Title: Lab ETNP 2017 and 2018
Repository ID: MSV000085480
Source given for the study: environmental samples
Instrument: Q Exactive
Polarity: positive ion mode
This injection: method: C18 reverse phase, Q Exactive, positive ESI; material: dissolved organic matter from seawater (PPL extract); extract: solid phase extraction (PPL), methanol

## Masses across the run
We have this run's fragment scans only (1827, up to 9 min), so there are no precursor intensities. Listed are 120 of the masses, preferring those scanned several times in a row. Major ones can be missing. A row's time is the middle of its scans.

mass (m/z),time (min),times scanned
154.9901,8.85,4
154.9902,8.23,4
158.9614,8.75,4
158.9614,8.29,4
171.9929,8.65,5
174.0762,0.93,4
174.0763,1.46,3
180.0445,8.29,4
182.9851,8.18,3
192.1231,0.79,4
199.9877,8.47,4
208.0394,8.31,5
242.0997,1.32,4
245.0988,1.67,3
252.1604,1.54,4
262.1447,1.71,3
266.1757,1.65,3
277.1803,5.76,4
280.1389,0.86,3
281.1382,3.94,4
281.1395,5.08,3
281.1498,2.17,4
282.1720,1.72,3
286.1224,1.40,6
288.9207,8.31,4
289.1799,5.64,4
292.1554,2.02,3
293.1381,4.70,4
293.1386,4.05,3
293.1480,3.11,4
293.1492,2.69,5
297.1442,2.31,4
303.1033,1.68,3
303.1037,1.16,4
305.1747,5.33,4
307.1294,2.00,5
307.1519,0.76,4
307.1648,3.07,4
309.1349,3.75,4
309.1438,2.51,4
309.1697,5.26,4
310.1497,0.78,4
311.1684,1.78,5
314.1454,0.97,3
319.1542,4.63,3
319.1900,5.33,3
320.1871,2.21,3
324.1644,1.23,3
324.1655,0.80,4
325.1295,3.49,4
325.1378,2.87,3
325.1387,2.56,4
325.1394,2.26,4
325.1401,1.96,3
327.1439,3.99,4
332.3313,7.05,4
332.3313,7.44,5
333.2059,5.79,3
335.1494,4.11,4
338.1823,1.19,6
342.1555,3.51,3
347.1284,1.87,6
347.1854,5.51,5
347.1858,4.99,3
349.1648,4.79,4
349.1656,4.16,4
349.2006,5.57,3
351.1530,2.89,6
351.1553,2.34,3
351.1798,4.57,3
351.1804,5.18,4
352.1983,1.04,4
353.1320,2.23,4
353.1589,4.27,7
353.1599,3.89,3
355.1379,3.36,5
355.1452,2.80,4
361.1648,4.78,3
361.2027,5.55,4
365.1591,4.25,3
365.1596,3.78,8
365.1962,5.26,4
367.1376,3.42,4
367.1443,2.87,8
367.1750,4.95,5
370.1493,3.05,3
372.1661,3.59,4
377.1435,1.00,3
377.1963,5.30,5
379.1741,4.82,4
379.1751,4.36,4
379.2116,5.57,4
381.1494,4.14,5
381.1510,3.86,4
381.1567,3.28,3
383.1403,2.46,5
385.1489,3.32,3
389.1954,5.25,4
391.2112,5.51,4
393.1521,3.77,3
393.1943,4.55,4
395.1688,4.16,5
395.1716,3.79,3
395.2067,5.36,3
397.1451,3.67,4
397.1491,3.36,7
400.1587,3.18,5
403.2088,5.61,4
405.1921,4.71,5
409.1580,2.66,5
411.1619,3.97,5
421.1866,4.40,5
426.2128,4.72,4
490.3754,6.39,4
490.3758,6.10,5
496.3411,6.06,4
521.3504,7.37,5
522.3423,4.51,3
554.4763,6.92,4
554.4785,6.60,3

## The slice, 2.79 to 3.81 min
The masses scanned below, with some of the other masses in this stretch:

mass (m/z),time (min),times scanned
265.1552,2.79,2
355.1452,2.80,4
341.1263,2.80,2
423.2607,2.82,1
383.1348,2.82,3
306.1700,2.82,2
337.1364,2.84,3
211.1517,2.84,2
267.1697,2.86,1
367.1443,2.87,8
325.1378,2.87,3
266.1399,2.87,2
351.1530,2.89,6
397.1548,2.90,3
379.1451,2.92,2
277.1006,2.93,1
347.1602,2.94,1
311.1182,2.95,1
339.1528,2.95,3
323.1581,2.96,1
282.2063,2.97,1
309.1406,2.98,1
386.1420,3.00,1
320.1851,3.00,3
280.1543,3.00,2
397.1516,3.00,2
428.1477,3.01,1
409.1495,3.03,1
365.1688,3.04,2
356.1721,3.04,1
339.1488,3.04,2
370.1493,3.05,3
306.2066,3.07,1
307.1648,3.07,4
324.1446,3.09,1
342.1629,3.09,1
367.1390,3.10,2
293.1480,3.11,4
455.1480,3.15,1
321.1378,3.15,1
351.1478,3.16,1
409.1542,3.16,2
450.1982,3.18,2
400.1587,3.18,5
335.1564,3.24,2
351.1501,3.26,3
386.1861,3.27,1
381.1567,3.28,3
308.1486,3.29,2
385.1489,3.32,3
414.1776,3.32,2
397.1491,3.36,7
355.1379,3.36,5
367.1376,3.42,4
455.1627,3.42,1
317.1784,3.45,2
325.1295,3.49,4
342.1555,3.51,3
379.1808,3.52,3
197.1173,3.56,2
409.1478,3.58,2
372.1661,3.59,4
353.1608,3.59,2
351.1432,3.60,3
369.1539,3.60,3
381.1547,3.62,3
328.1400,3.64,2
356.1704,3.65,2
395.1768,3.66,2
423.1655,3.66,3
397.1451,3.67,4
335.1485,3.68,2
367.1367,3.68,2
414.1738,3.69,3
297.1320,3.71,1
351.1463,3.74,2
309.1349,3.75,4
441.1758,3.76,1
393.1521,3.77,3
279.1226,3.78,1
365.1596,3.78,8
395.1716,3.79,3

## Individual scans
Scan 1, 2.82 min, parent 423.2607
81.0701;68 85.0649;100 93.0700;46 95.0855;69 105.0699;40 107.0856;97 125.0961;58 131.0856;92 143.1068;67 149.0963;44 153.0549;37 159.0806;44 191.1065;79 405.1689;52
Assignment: Ion formula probably C20H39O9+. Estimated probability 0.75.
Fragment ions: 81.0701: C6H9+; 85.0649: C5H9O+; 93.0700: C7H9+; 95.0855: C7H11+; 105.0699: C8H9+; 107.0856: C8H11+; 125.0961: C8H13O+; 131.0856: C10H11+; 143.1068: C8H15O2+; 149.0963: C10H13O+; 153.0549: C8H9O3+; 159.0806: C11H11O+; 191.1065: C12H15O2+

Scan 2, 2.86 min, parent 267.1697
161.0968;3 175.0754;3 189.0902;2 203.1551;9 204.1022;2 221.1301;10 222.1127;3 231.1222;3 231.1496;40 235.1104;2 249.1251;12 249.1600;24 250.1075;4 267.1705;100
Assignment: Likely formula C14H22N2O3 ([M+H]+, ion C14H23N2O3+). Estimated probability 0.87.
Fragment ions: 161.0968: C11H13O+; 175.0754: C11H11O2+; 189.0902: C12H13O2+; 203.1551: C13H19N2+ loss of CH2O2 + H2O; 204.1022: C12H14NO2+; 222.1127: C12H16NO3+ loss of C2H7N; 231.1496: C14H19N2O+ loss of 2 H2O; 249.1600: C14H21N2O2+ loss of H2O; 267.1705: precursor

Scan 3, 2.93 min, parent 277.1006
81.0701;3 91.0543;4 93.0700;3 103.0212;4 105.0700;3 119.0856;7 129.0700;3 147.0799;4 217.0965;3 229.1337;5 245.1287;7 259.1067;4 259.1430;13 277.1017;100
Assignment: By mass alone: 129.0700 C10H9+, 119.0856 C9H11+, 105.0700 C8H9+, 93.0700 C7H9+, 91.0543 C7H7+, 81.0701 C6H9+. Often a marker: 91.0543 (benzyl or tropylium); isomers are possible.

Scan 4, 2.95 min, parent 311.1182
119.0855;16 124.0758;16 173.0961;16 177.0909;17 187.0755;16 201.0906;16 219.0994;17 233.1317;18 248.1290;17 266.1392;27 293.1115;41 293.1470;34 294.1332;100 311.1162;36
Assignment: By mass alone: 124.0758 C7H10NO+, 119.0855 C9H11+.

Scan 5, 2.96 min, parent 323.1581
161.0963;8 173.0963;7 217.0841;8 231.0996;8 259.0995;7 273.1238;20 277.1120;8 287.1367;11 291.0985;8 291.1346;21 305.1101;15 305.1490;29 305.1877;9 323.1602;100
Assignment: Ion formula probably C16H23N2O5+. Estimated probability 0.81.
Fragment ions: 161.0963: C11H13O+; 173.0963: C12H13O+; 273.1238: C15H17N2O3+; 291.1346: C15H19N2O4+ loss of CH4O; 305.1490: C16H21N2O4+ loss of H2O; 323.1602: precursor

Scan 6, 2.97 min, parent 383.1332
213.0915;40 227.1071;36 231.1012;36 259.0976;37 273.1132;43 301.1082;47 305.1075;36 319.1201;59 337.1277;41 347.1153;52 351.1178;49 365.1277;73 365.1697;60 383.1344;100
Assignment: Likely formula C18H22O9 ([M+H]+, ion C18H23O9+). Estimated probability 0.86.
Fragment ions: 213.0915: C14H13O2+; 227.1071: C15H15O2+; 231.1012: C14H15O3+; 259.0976: C15H15O4+; 273.1132: C16H17O4+; 301.1082: C17H17O5+; 337.1277: C17H21O7+ loss of CH2O2; 383.1344: precursor

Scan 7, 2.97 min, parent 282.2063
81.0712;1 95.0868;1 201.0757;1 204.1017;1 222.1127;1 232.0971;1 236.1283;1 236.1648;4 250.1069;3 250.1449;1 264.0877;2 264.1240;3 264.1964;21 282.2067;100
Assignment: Likely formula C16H27NO3 ([M+H]+, ion C16H28NO3+). Estimated probability 0.84.
Fragment ions: 236.1648: C14H22NO2+ loss of C2H6O; 264.1964: C16H26NO2+ loss of H2O; 282.2067: precursor

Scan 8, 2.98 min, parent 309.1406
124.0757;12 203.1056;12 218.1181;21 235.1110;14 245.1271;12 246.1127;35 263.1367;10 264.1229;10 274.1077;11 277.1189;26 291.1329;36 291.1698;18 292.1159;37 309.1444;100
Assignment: Likely calcium adduct ion: CaC10H27N3O3S+. Estimated probability 0.59.

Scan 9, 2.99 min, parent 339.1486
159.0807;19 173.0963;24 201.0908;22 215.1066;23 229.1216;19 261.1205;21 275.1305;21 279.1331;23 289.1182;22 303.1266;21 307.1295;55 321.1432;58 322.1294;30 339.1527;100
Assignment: Likely calcium adduct ion: CaC11H29N3O4S+. Estimated probability 0.60.

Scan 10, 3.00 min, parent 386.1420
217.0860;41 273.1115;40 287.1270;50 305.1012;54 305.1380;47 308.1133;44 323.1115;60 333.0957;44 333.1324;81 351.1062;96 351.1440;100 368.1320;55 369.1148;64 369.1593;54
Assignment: Precursor loses NH3 to 369.1148, H2O to 368.1320.

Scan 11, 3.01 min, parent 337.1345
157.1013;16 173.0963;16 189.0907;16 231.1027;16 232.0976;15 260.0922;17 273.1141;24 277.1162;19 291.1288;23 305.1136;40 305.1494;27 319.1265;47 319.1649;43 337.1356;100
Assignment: Precursor loses CH2O2 to 291.1288. By mass alone: 157.1013 C12H13+.

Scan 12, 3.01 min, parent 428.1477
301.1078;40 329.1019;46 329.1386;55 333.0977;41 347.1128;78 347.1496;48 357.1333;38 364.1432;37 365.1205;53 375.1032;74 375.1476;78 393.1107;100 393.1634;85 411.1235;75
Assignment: Precursor loses H2O + NH3 to 393.1107.

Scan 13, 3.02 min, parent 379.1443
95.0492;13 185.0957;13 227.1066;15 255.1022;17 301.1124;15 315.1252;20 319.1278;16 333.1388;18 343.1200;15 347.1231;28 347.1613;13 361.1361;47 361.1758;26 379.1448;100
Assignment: Precursor loses CH2O2 to 333.1388. By mass alone: 95.0492 C6H7O+.

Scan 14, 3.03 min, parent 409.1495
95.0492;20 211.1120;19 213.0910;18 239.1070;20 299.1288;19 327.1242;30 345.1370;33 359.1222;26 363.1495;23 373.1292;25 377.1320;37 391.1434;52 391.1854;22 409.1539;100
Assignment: Precursor loses 2 H2O to 373.1292. By mass alone: 95.0492 C6H7O+.

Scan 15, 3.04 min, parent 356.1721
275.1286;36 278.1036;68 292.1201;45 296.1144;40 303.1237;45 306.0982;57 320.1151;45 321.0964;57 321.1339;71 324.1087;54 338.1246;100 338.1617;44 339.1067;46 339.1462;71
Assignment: Precursor loses NH3 to 339.1462, H2O to 338.1617, H2O + NH3 to 321.1339.

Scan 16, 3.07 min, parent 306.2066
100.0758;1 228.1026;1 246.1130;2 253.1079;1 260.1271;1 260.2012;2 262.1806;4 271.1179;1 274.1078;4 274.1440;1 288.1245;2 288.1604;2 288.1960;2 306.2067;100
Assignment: The ion is C18H28NO3+.

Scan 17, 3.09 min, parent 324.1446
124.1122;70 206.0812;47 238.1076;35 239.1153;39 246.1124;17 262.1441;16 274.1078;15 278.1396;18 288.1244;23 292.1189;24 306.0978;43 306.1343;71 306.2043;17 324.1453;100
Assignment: The ion is C16H22NO6+. Estimated probability 0.99.
Fragment ions: 124.1122: C8H14N+; 206.0812: C11H12NO3+; 238.1076: C12H16NO4+ loss of C4H6O2; 239.1153: C12H17NO4+•; 246.1124: C14H16NO3+ loss of C2H6O3; 262.1441: C15H20NO3+ loss of CH2O3; 274.1078: C15H16NO4+; 278.1396: C15H20NO4+ loss of CH2O2; 288.1244: C16H18NO4+ loss of 2 H2O; 292.1189: C15H18NO5+ loss of CH4O; 306.1343: C16H20NO5+ loss of H2O; 324.1453: precursor

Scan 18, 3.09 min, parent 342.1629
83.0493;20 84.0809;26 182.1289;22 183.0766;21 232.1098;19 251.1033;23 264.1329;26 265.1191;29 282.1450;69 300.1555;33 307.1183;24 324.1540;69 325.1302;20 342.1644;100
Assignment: By mass alone: 84.0809 C5H10N+, 83.0493 C5H7O+. Often a marker: 84.0809 (lysine or pipecolate immonium); isomers are possible. Formula candidates: C19H24N3OS+ 0.40.

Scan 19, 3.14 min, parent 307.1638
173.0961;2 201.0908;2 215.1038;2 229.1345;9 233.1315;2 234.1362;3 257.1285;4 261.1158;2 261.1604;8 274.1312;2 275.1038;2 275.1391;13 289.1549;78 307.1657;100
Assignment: Likely formula C16H22N2O4 ([M+H]+, ion C16H23N2O4+). Estimated probability 0.90.
Fragment ions: 229.1345: C14H17N2O+ loss of C2H6O3; 257.1285: C15H17N2O2+; 261.1604: C15H21N2O2+ loss of CH2O2; 275.1391: C15H19N2O3+ loss of CH4O; 289.1549: C16H21N2O3+ loss of H2O; 307.1657: precursor

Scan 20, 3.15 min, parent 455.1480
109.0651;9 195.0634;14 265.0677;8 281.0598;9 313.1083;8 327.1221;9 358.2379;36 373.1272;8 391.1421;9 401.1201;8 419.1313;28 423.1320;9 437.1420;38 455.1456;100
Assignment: By mass alone: 109.0651 C7H9O+.

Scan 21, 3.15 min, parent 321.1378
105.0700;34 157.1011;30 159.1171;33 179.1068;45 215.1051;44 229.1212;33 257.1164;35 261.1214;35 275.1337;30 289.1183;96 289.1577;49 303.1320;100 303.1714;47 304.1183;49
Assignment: By mass alone: 159.1171 C12H15+, 157.1011 C12H13+, 105.0700 C8H9+.

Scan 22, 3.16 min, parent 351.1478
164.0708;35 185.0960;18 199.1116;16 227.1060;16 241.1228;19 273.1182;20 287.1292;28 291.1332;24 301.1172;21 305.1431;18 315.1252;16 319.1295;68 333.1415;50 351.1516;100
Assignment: Likely calcium adduct ion: CaC12H29N3O4S+. Estimated probability 0.58.

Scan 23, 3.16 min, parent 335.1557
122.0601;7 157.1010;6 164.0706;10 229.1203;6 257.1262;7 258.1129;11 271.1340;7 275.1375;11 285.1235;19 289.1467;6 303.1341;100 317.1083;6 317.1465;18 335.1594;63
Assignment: By mass alone: 157.1010 C12H13+, 122.0601 C7H8NO+.

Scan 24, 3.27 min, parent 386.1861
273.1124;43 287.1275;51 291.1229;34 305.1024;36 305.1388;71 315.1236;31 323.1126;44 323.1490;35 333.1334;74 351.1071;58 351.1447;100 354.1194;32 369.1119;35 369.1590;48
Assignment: Likely calcium adduct ion: CaC17H32NO6+. Estimated probability 0.66.

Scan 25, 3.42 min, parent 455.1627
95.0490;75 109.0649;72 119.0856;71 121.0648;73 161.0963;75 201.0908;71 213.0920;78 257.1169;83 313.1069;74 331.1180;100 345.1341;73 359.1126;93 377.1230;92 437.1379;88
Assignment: Ion formula probably C22H29FO7P+. Estimated probability 0.52.
Fragment ions: 95.0490: C6H7O+; 109.0649: C7H9O+; 119.0856: C9H11+; 121.0648: C8H9O+; 201.0908: C13H13O2+; 257.1169: C16H17O3+

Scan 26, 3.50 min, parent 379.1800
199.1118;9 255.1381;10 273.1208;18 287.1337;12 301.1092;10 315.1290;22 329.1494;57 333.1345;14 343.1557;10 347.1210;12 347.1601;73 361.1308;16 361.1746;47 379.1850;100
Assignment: Likely calcium adduct ion: CaC16H34NO4Cl+. Estimated probability 0.57.

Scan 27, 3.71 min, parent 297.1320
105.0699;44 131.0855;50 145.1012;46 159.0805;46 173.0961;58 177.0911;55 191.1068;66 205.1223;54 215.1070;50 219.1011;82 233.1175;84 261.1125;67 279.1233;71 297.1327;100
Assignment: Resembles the [M+H]+ spectrum of Artemisitene (C=C1C(=O)OC2OC3(C)CCC4C(C)CCC1C24OO3, m/z 281.1384); the precursor differs by +O. Ion C15H21O6+, neutral C15H20O6. The formula is firmer than the structure.
Fragment ions: 105.0699: C8H9+; 131.0855: C10H11+; 159.0805: C11H11O+; 173.0961: C12H13O+; 177.0911: C11H13O2+; 191.1068: C12H15O2+; 205.1223: C13H17O2+ loss of C2H4O4; 215.1070: C14H15O2+; 219.1011: C13H15O3+ loss of C2H6O3; 233.1175: C14H17O3+ loss of CH2O2 + H2O; 261.1125: C15H17O4+ loss of 2 H2O; 279.1233: C15H19O5+ loss of H2O; 297.1327: precursor

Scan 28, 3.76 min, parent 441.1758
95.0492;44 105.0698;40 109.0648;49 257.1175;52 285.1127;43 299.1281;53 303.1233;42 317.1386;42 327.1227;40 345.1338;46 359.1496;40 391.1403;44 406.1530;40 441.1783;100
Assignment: Likely formula C21H28O10 ([M+H]+, ion C21H29O10+). Estimated probability 0.90.
Fragment ions: 95.0492: C6H7O+; 105.0698: C8H9+; 109.0648: C7H9O+; 257.1175: C16H17O3+; 299.1281: C18H19O4+; 303.1233: C17H19O5+; 317.1386: C18H21O5+; 327.1227: C19H19O5+; 345.1338: C19H21O6+; 359.1496: C20H23O6+; 391.1403: C20H23O8+; 441.1783: precursor

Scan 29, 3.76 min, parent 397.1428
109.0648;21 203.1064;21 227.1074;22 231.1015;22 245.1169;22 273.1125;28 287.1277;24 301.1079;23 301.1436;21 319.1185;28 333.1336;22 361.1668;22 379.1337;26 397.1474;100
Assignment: Likely calcium adduct ion: CaC14H31NO7S+. Estimated probability 0.70.

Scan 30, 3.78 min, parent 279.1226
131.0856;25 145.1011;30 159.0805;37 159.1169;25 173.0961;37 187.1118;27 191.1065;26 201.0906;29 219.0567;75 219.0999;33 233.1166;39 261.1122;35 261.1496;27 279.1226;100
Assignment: The ion is C15H19O5+. Estimated probability 1.00.
Fragment ions: 131.0856: C10H11+; 159.0805: C11H11O+; 159.1169: C12H15+; 173.0961: C12H13O+; 187.1118: C13H15O+ loss of C2H4O4; 191.1065: C12H15O2+ loss of C3H4O3; 201.0906: C13H13O2+ loss of C2H6O3; 233.1166: C14H17O3+ loss of CH2O2; 261.1122: C15H17O4+ loss of H2O; 279.1226: precursor

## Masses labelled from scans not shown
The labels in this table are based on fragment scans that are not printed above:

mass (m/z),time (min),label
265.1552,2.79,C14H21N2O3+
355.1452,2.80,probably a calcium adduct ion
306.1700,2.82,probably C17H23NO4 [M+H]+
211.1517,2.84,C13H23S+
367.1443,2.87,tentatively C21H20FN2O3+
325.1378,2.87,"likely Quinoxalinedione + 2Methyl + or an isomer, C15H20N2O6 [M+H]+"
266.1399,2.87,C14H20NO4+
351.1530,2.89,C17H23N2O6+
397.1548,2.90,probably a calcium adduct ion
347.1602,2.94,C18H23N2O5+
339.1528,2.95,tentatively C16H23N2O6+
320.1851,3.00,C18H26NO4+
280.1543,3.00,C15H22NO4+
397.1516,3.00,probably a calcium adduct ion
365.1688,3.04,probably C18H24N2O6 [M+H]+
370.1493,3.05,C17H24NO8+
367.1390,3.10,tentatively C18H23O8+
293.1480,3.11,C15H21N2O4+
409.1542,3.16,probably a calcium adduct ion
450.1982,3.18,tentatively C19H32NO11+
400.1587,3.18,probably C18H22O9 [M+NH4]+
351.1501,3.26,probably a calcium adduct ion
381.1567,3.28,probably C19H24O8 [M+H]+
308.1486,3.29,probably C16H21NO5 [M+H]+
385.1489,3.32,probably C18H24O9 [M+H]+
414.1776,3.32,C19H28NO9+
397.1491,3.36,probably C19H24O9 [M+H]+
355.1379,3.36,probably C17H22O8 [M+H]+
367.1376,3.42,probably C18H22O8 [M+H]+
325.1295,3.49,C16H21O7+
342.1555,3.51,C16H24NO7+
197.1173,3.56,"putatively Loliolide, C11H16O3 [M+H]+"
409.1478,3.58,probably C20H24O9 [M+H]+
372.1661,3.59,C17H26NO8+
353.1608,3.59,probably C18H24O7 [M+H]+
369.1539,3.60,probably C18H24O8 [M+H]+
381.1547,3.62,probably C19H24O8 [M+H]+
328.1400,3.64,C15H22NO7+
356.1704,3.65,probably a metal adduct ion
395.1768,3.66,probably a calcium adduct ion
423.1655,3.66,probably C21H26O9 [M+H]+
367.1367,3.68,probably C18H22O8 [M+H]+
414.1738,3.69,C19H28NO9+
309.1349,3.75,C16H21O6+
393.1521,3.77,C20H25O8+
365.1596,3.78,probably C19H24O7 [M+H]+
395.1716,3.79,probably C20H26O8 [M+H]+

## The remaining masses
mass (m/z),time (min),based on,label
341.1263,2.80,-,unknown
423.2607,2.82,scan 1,tentatively C20H39O9+
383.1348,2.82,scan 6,probably C18H22O9 [M+H]+
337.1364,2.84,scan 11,unknown
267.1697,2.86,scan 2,probably C14H22N2O3 [M+H]+
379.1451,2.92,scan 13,unknown
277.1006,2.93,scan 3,unknown
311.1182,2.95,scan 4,unknown
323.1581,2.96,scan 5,tentatively C16H23N2O5+
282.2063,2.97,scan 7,probably C16H27NO3 [M+H]+
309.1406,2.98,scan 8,probably a calcium adduct ion
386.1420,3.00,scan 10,unknown
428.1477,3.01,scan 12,unknown
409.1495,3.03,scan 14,unknown
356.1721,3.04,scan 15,unknown
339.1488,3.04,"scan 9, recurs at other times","probably a calcium adduct ion (perhaps background, or a peak's tail)"
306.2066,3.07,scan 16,probably C18H28NO3+
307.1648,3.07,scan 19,probably C16H22N2O4 [M+H]+
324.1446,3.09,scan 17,C16H22NO6+
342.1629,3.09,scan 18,unknown
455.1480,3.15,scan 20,unknown
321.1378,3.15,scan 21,unknown
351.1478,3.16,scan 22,probably a calcium adduct ion
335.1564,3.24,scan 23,unknown
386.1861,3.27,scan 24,probably a calcium adduct ion
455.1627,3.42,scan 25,tentatively C22H29FO7P+
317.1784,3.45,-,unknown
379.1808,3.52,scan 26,probably a calcium adduct ion
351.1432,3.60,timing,probably [M+H-H2O]+ of the molecule that gives 369.1539 (C18H24O8)
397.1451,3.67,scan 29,probably a calcium adduct ion
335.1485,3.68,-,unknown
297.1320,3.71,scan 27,probably C15H20O6 [M+H]+
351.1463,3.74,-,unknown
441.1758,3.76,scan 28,probably C21H28O10 [M+H]+
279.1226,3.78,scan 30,C15H19O5+

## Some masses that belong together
- At 3.60 min, 2 masses probably come from one molecule, C18H24O8: 369.1539 [M+H]+ and 351.1432 [M+H-H2O]+.